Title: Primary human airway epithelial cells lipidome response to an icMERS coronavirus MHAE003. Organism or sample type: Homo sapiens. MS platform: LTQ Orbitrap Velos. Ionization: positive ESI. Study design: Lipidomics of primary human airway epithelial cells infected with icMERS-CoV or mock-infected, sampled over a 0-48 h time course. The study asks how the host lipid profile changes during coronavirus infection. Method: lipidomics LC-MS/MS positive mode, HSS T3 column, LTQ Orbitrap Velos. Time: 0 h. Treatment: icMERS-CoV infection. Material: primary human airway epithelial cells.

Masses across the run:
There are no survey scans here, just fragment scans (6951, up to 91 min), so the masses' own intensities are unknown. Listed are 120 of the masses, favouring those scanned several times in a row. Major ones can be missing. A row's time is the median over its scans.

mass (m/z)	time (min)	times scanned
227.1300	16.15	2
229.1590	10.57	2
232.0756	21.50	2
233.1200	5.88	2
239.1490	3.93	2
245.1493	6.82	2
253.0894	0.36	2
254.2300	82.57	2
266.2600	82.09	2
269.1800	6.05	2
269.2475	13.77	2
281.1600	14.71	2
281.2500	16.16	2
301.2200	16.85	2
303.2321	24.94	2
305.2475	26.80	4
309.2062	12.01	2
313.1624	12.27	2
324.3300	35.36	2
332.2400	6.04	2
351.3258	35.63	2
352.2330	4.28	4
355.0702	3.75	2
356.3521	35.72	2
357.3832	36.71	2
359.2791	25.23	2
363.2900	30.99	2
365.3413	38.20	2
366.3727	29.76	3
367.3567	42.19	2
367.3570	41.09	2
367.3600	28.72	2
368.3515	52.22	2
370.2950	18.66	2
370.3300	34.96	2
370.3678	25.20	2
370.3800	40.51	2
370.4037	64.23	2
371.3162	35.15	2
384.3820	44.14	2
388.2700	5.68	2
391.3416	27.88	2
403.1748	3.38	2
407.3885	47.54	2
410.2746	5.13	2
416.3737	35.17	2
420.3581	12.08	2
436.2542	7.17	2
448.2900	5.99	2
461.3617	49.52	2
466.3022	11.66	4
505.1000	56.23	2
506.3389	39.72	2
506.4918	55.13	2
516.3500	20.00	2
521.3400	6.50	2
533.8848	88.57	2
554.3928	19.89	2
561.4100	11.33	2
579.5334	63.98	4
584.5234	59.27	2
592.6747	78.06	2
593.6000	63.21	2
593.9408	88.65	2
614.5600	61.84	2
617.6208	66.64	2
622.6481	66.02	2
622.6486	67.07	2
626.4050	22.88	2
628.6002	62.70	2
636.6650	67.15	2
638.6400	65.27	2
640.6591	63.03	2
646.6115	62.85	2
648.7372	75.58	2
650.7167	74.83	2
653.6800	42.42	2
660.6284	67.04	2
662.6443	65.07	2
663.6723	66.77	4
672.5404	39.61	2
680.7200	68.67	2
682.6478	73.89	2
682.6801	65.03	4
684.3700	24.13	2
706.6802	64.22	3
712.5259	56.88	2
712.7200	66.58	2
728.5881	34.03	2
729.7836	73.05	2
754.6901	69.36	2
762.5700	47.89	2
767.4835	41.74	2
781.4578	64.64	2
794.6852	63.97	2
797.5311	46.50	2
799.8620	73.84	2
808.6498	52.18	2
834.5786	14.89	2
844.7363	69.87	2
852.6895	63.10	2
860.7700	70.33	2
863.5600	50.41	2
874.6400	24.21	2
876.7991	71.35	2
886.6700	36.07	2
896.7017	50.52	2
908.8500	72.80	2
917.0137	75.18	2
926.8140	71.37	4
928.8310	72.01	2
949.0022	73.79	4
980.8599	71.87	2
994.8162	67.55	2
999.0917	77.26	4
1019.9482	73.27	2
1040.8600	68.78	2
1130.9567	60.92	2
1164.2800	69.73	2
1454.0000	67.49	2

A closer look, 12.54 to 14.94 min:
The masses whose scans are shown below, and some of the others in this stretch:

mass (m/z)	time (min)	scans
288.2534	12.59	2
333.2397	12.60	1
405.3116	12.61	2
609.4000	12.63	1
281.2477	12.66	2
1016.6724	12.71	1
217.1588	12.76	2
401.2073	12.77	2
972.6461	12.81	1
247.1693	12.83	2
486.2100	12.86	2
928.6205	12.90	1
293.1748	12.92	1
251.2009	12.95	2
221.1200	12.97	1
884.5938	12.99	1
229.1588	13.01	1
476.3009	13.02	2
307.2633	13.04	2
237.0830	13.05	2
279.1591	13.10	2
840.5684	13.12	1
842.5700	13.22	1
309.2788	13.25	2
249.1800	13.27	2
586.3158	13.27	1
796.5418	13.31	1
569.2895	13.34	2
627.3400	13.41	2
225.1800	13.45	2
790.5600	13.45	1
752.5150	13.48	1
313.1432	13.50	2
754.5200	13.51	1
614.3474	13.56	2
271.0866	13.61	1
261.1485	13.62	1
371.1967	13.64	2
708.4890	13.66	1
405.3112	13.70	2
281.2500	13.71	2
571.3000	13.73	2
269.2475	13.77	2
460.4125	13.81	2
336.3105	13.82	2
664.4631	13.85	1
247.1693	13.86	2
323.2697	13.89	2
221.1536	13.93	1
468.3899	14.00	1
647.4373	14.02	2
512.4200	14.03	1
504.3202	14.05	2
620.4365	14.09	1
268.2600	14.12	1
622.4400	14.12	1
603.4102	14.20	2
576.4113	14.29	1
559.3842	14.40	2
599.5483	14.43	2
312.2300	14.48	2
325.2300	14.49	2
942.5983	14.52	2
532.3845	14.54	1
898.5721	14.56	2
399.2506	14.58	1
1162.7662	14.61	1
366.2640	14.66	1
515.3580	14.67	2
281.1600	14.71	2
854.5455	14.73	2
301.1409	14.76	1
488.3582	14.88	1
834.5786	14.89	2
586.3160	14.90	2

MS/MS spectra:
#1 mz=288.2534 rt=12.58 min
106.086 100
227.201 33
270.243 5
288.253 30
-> Assigned ions: 270.243 C16H32NO2+, 227.201 C14H27O2+, 106.086 C4H12NO2+. [M+H]+ of C16H33NO3; probably Lauryl diethanolamide, CCCCCCCCCCCC(=O)N(CCO)CCO or a near isomer. Class: Fatty Acyls.

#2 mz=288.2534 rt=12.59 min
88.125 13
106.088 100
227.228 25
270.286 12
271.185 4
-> The ion is C16H34NO3+. This scan alone may not settle the call. Much of the strong signal is not assigned to this ion.

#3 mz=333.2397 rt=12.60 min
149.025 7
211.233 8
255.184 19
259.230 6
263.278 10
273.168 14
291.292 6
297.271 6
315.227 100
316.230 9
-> Candidate ion formulas, none certain: C16H33N2O5+, score 0.51. If right, neutral C16H32N2O5, [M+H]+. Under C16H33N2O5+: fragments: 315.227 C16H31N2O4+, 273.168 C14H25O5+.

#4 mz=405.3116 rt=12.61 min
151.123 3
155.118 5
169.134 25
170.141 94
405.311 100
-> Candidate ion formulas, none certain: C24H41N2O3+, score 0.71. If right, neutral C24H40N2O3, [M+H]+. Under C24H41N2O3+: fragments: 169.134 C9H17N2O+, 155.118 C8H15N2O+.

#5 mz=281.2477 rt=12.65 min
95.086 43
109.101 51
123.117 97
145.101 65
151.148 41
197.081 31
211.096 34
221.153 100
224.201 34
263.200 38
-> Fragment formulas: 145.101 C11H13+, 123.117 C9H15+, 109.101 C8H13+, 95.086 C7H11+. The ion is C18H33O2+.

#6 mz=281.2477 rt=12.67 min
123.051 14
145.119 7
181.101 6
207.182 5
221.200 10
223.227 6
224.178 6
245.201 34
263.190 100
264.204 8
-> The ion is C18H33O2+. This scan alone may not settle the call. Much of the strong signal is not assigned to this ion.

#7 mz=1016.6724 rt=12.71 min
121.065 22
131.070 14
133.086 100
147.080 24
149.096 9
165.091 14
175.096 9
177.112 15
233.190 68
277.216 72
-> Fragment formulas: 277.216 C18H29O2+, 233.190 C16H25O+, 147.080 C10H11O+, 133.086 C6H13O3+. Ion C50H98NO19+, likely [M+NH4]+ of C50H94O19; structure open.
Candidates for C50H94O19 [M+NH4]+, with the chance of each:
- CC(C)(C)CC(C)(C)c1ccc(OCCOCCOCCOCCOCCOCCOCCOCCOCCOCCOCCOCCOCCOCCOCCOCCOCCOCCO)cc1 30%
- CCCCCCCCc1ccc(OCCOCCOCCOCCOCCOCCOCCOCCOCCOCCOCCOCCOCCOCCOCCOCCOCCOCCO)cc1 28%
- not listed 42%

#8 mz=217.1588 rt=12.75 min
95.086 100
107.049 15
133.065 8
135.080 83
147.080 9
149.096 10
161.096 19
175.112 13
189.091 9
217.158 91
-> Precursor loses C3H6 to 175.112, C4H8 to 161.096, C5H8 to 149.096. Assigned ions: 161.096 C11H13O+, 135.080 C9H11O+, 107.049 C7H7O+, 95.086 C7H11+. Ion C15H21O+, likely [M+H]+ of C15H20O; structure open.

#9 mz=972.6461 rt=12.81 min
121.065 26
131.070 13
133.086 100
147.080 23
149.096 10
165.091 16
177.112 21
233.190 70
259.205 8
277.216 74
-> Fragments: 277.216 C18H29O2+, 233.190 C16H25O+, 133.086 C6H13O3+. Ion C48H94NO18+, likely [M+NH4]+ of C48H90O18; structure open.
Candidates for C48H90O18 [M+NH4]+, with the chance of each:
- CC(C)(C)CC(C)(C)c1ccc(OCCOCCOCCOCCOCCOCCOCCOCCOCCOCCOCCOCCOCCOCCOCCOCCOCCO)cc1 20%
- CCCCCCCCc1ccc(OCCOCCOCCOCCOCCOCCOCCOCCOCCOCCOCCOCCOCCOCCOCCOCCOCCO)cc1 18%
- not listed 62%

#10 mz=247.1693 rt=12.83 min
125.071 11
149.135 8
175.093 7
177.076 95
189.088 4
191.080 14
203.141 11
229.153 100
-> The ion is C16H23O2+. This scan alone may not settle the call. Much of the strong signal is not assigned to this ion.

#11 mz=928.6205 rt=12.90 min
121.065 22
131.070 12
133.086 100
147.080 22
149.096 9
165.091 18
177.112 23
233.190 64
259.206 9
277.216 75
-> Peaks explained: 277.216 C18H29O2+, 133.086 C6H13O3+. Ion C46H90NO17+, likely [M+NH4]+ of C46H86O17; structure open.
Candidates for C46H86O17 [M+NH4]+, with the chance of each:
- CC(C)(C)CC(C)(C)c1ccc(OCCOCCOCCOCCOCCOCCOCCOCCOCCOCCOCCOCCOCCOCCOCCOCCO)cc1 27%
- CCCCCCCCc1ccc(OCCOCCOCCOCCOCCOCCOCCOCCOCCOCCOCCOCCOCCOCCOCCOCCO)cc1 13%
- not listed 60%

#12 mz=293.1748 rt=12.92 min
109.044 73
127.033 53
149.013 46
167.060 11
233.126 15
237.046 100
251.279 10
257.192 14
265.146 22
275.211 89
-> Tentative composition C17H25O4+. This scan alone may not settle the call. Much of the strong signal is not assigned to this ion.

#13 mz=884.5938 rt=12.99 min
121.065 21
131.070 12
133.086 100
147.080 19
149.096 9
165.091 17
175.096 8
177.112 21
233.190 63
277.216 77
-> Fragments: 277.216 C18H29O2+, 233.190 C16H25O+, 177.112 C8H17O4+, 133.086 C6H13O3+. Ion C44H86NO16+, likely [M+NH4]+ of C44H82O16; structure open.
Candidates for C44H82O16 [M+NH4]+, with the chance of each:
- CC(C)(C)CC(C)(C)c1ccc(OCCOCCOCCOCCOCCOCCOCCOCCOCCOCCOCCOCCOCCOCCOCCO)cc1 42%
- CCCCCCCCc1ccc(OCCOCCOCCOCCOCCOCCOCCOCCOCCOCCOCCOCCOCCOCCOCCO)cc1 12%
- not listed 46%

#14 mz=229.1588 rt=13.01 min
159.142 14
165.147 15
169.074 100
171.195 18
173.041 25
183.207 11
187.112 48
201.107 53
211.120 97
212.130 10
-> Precursor loses C3H6 to 187.112. The ion is C16H21O+. This scan alone may not settle the call. Much of the strong signal is not assigned to this ion.

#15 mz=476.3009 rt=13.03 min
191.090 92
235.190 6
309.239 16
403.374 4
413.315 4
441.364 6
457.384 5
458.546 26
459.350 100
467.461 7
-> Tentative composition C27H42NO6+. Much of the strong signal is not assigned to this ion.

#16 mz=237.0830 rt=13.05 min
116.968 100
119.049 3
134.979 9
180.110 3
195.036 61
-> Reads as inorganic or metal-containing ion.

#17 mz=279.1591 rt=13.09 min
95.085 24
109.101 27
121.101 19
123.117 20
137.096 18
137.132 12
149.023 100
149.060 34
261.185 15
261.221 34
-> Fragments: 149.060 C9H9O2+, 149.023 C8H5O3+, 123.117 C9H15+, 121.101 C9H13+, 109.101 C8H13+, 95.085 C7H11+. Ion C16H23O4+, likely [M+H]+ of C16H22O4; structure open. Class: Benzene and substituted derivatives.
Candidates for C16H22O4 [M+H]+, with the chance of each:
- Dibutyl phthalate, CCCCOC(=O)c1ccccc1C(=O)OCCCC 17%
- Diisobutyl phthalate, CC(C)COC(=O)c1ccccc1C(=O)OCC(C)C 10%
- Octyl hydrogen phthalate, CCCCCCCCOC(=O)c1ccccc1C(=O)O 8%
- MEHP, CCCCC(CC)COC(=O)c1ccccc1C(=O)O 4%
- not listed 61%

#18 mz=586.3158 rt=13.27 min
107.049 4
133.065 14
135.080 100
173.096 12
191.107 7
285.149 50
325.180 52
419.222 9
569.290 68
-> Peaks explained: 569.290 C36H41O6+, 325.180 C21H25O3+, 135.080 C9H11O+. The ion is C36H44NO6+.

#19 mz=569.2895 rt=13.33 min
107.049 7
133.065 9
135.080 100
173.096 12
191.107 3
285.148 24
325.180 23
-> Assigned product ions: 285.148 C18H21O3+, 135.080 C9H11O+. [M+H]+ of C36H40O6; a weak lead is CC(C)(c1ccc(O)cc1)c1ccc(OCC(O)COc2ccc(C(C)(C)c3ccc(OCC4CO4)cc3)cc2)cc1 or something close to it.

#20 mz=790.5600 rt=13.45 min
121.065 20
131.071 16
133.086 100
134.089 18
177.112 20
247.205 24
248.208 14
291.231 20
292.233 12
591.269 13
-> Small ions: 131.071 C6H11O3+.

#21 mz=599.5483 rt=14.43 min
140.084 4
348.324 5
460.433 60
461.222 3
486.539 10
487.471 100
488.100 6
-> Ion C35H67N8+, likely [M+H]+ of C35H66N8; structure open. This scan alone may not settle the call.
Candidates for C35H66N8 [M+H]+, with the chance of each:
- CC(C)(C)CC(C)(C)Nc1nc2nc(n1)N(C1CC(C)(C)NC(C)(C)C1)CCCCCCN2C1CC(C)(C)NC(C)(C)C1 20%
- Cc1nc(NC2CCCCC2)nc(N(CCCCCCN(C)C2CC(C)(C)NC(C)(C)C2)C2CC(C)(C)NC(C)(C)C2)n1 5%
- not listed 75%

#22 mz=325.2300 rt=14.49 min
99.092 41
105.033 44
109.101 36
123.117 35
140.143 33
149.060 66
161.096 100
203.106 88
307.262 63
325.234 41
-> Small ions: 140.143 C9H18N+, 123.117 C9H15+, 109.101 C8H13+, 99.092 C5H11N2+.

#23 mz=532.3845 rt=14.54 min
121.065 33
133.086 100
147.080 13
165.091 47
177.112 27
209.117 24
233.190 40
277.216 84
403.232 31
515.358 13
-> Precursor loses NH3 to 515.358. Fragments: 277.216 C18H29O2+, 233.190 C16H25O+, 165.091 C10H13O2+. [M+NH4]+ of C28H50O8, probably CC(C)(C)CC(C)(C)c1ccc(OCCOCCOCCOCCOCCOCCOCCO)cc1. Class: Benzene and substituted derivatives.
Candidates for C28H50O8 [M+NH4]+, with the chance of each:
- CC(C)(C)CC(C)(C)c1ccc(OCCOCCOCCOCCOCCOCCOCCO)cc1 74%
- not listed 26%

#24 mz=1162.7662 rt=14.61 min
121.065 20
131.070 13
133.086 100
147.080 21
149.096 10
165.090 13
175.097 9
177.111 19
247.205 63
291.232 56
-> Assigned ions: 291.232 C19H31O2+, 247.205 C17H27O+, 177.111 C8H17O4+, 147.080 C10H11O+, 133.086 C6H13O3+, 121.065 C8H9O+. [M+NH4]+ of C57H108O22, probably CCCCCCCCCc1ccc(OCCOCCOCCOCCOCCOCCOCCOCCOCCOCCOCCOCCOCCOCCOCCOCCOCCOCCOCCOCCOCCO)cc1.
Candidates for C57H108O22 [M+NH4]+, with the chance of each:
- CCCCCCCCCc1ccc(OCCOCCOCCOCCOCCOCCOCCOCCOCCOCCOCCOCCOCCOCCOCCOCCOCCOCCOCCOCCOCCO)cc1 73%
- not listed 27%

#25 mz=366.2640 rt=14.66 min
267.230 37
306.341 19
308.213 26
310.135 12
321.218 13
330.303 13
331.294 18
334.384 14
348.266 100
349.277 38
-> Tentative composition C21H36NO4+. Much of the strong signal is not assigned to this ion.

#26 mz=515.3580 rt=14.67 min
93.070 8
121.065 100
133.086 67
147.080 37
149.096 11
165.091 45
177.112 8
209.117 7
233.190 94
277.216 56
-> Assigned ions: 277.216 C18H29O2+, 233.190 C16H25O+, 165.091 C10H13O2+, 121.065 C8H9O+. [M+H]+ of C28H50O8; best candidate, uncertain: CC(C)(C)CC(C)(C)c1ccc(OCCOCCOCCOCCOCCOCCOCCO)cc1. Class: Benzene and substituted derivatives.
Candidates for C28H50O8 [M+H]+, with the chance of each:
- CC(C)(C)CC(C)(C)c1ccc(OCCOCCOCCOCCOCCOCCOCCO)cc1 67%
- CCCCCCCCc1ccc(OCCOCCOCCOCCOCCOCCOCCO)cc1 3%
- not listed 30%

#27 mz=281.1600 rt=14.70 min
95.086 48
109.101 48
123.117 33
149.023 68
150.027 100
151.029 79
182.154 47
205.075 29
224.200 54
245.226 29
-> No annotation.

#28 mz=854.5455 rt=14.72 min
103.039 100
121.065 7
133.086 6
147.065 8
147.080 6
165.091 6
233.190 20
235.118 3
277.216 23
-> Fragments: 277.216 C18H29O2+, 233.190 C16H25O+, 147.065 C6H11O4+, 103.039 C4H7O3+. [M+NH4]+ of C42H76O16; a weak lead is CCCCCCCCc1ccc(OCCOCCOCCOCCOCCOCCOCCOCCOCCOCCOCCOCCOCCOCC(=O)O)cc1 or something close to it.

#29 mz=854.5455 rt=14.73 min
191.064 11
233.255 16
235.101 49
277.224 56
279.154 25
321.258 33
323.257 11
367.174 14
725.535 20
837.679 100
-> The ion is C42H80NO16+. This scan alone may not settle the call.

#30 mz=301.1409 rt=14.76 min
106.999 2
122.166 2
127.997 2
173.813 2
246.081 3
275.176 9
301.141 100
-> Tentative composition C16H22NaO4+.

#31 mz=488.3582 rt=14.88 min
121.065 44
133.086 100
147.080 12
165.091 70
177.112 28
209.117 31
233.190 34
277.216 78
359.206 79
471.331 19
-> Precursor loses NH3 to 471.331. Assigned ions: 359.206 C18H31O7+, 165.091 C10H13O2+. [M+NH4]+ of C26H46O7, probably CC(C)(C)CC(C)(C)c1ccc(OCCOCCOCCOCCOCCOCCO)cc1.
Candidates for C26H46O7 [M+NH4]+, with the chance of each:
- CC(C)(C)CC(C)(C)c1ccc(OCCOCCOCCOCCOCCOCCO)cc1 73%
- not listed 27%

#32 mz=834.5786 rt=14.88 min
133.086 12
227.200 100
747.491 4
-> Fragment formulas: 227.200 C14H27O2+, 133.086 C6H13O3+. [M+NH4]+ of C40H80O16; a weak lead is CCCCCCCCCCCC(=O)OCCOCCOCCOCCOCCOCCOCCOCCOCCOCCOCCOCCOCCOCCO or something close to it.

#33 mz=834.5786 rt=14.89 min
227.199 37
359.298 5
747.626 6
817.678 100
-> Tentative composition C40H84NO16+. This scan alone may not settle the call. Much of the strong signal is not assigned to this ion.

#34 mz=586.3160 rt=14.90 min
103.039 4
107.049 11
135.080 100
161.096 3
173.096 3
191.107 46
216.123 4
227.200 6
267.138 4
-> Assigned product ions: 227.200 C14H27O2+, 191.107 C12H15O2+, 135.080 C9H11O+, 107.049 C7H7O+, 103.039 C4H7O3+. [M+NH4]+ of C36H40O6; best candidate, uncertain: CC(C)(c1ccc(O)cc1)c1ccc(OCC(O)COc2ccc(C(C)(C)c3ccc(OCC4CO4)cc3)cc2)cc1. Class: Benzene and substituted derivatives.
Candidates for C36H40O6 [M+NH4]+, with the chance of each:
- CC(C)(c1ccc(O)cc1)c1ccc(OCC(O)COc2ccc(C(C)(C)c3ccc(OCC4CO4)cc3)cc2)cc1 56%
- CC1(C)c2ccc(cc2)OCC(O)COc2ccc(cc2)C(C)(C)c2ccc(cc2)OCC(O)COc2ccc1cc2 12%
- not listed 32%

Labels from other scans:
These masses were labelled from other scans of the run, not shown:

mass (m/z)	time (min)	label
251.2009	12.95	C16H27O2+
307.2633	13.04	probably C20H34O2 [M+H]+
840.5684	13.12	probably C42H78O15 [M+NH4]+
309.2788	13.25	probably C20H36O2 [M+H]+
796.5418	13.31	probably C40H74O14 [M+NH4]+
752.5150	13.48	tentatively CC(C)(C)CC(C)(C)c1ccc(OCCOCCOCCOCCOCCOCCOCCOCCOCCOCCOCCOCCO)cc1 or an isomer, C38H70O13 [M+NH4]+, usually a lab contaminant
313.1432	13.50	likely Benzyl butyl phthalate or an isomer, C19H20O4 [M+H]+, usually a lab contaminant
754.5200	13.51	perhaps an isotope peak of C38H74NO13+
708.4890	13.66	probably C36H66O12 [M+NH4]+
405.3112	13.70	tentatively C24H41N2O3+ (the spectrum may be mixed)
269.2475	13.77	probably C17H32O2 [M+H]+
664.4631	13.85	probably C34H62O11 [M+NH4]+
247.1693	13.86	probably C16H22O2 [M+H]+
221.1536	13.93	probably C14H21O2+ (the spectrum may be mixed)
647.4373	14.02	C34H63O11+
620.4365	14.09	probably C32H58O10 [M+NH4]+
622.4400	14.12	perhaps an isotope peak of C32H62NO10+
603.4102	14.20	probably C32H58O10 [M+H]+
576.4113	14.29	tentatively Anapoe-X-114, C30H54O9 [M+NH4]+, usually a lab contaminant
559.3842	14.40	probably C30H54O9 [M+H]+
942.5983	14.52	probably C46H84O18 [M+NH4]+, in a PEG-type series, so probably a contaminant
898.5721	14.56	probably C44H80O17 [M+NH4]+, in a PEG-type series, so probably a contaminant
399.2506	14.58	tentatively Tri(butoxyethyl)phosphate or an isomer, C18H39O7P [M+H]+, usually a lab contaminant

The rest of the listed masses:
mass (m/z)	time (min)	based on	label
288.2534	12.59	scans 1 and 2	likely Lauryl diethanolamide or an isomer, C16H33NO3 [M+H]+, usually a lab contaminant
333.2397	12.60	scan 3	unknown
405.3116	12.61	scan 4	unknown
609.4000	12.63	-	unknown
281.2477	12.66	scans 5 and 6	C18H33O2+
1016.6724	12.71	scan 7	probably C50H94O19 [M+NH4]+
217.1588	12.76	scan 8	probably C15H20O [M+H]+
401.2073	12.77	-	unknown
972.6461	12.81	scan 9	probably C48H90O18 [M+NH4]+
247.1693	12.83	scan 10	probably C16H23O2+ (the spectrum may be mixed)
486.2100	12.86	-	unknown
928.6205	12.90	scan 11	probably C46H86O17 [M+NH4]+
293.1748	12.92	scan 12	tentatively C17H25O4+ (the spectrum may be mixed)
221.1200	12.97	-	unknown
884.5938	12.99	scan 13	probably C44H82O16 [M+NH4]+
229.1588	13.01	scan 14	probably C16H21O+ (the spectrum may be mixed)
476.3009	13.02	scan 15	tentatively C27H42NO6+ (the spectrum may be mixed)
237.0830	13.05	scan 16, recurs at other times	probably an inorganic or metal-containing ion (perhaps background, or a peak's tail)
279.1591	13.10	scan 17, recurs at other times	probably C16H22O4 [M+H]+ (perhaps background, or a peak's tail)
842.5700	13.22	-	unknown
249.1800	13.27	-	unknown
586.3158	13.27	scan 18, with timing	probably [M+NH4]+ of the molecule that gives 569.2895 (C36H40O6), usually a lab contaminant
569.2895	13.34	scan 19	tentatively CC(C)(c1ccc(O)cc1)c1ccc(OCC(O)COc2ccc(C(C)(C)c3ccc(OCC4CO4)cc3)cc2)cc1 or an isomer, C36H40O6 [M+H]+, usually a lab contaminant
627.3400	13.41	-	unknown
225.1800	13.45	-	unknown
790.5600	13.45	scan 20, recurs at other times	unknown (perhaps background, or a peak's tail)
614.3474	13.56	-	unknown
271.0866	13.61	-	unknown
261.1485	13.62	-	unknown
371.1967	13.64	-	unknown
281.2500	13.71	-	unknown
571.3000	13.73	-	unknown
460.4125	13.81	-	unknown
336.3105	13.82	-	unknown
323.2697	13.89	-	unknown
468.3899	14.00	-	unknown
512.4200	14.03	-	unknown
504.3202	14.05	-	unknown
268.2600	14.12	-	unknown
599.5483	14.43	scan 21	probably C35H66N8 [M+H]+
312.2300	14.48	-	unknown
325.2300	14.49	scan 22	unknown
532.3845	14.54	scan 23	likely CC(C)(C)CC(C)(C)c1ccc(OCCOCCOCCOCCOCCOCCOCCO)cc1, C28H50O8 [M+NH4]+, usually a lab contaminant
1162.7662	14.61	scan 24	likely CCCCCCCCCc1ccc(OCCOCCOCCOCCOCCOCCOCCOCCOCCOCCOCCOCCOCCOCCOCCOCCOCCOCCOCCOCCOCCO)cc1, C57H108O22 [M+NH4]+, usually a lab contaminant
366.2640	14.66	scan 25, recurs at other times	tentatively C21H36NO4+ (the spectrum may be mixed) (perhaps background, or a peak's tail)
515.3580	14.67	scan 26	tentatively CC(C)(C)CC(C)(C)c1ccc(OCCOCCOCCOCCOCCOCCOCCO)cc1, C28H50O8 [M+H]+, usually a lab contaminant
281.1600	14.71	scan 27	unknown
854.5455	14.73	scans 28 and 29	tentatively CCCCCCCCc1ccc(OCCOCCOCCOCCOCCOCCOCCOCCOCCOCCOCCOCCOCCOCC(=O)O)cc1 or an isomer, C42H76O16 [M+NH4]+, usually a lab contaminant
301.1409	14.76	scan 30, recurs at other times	tentatively C16H22NaO4+ (perhaps background, or a peak's tail)
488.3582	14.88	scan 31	likely CC(C)(C)CC(C)(C)c1ccc(OCCOCCOCCOCCOCCOCCO)cc1, C26H46O7 [M+NH4]+, usually a lab contaminant
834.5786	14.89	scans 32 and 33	tentatively CCCCCCCCCCCC(=O)OCCOCCOCCOCCOCCOCCOCCOCCOCCOCCOCCOCCOCCOCCO or an isomer, C40H80O16 [M+NH4]+, usually a lab contaminant
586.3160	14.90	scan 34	tentatively CC(C)(c1ccc(O)cc1)c1ccc(OCC(O)COc2ccc(C(C)(C)c3ccc(OCC4CO4)cc3)cc2)cc1, C36H40O6 [M+NH4]+, usually a lab contaminant

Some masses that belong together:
- At 13.34 min, 2 masses probably come from one molecule, tentatively CC(C)(c1ccc(O)cc1)c1ccc(OCC(O)COc2ccc(C(C)(C)c3ccc(OCC4CO4)cc3)cc2)cc1 or an isomer (C36H40O6), usually a lab contaminant: 569.2895 [M+H]+ and 586.3158 [M+NH4]+.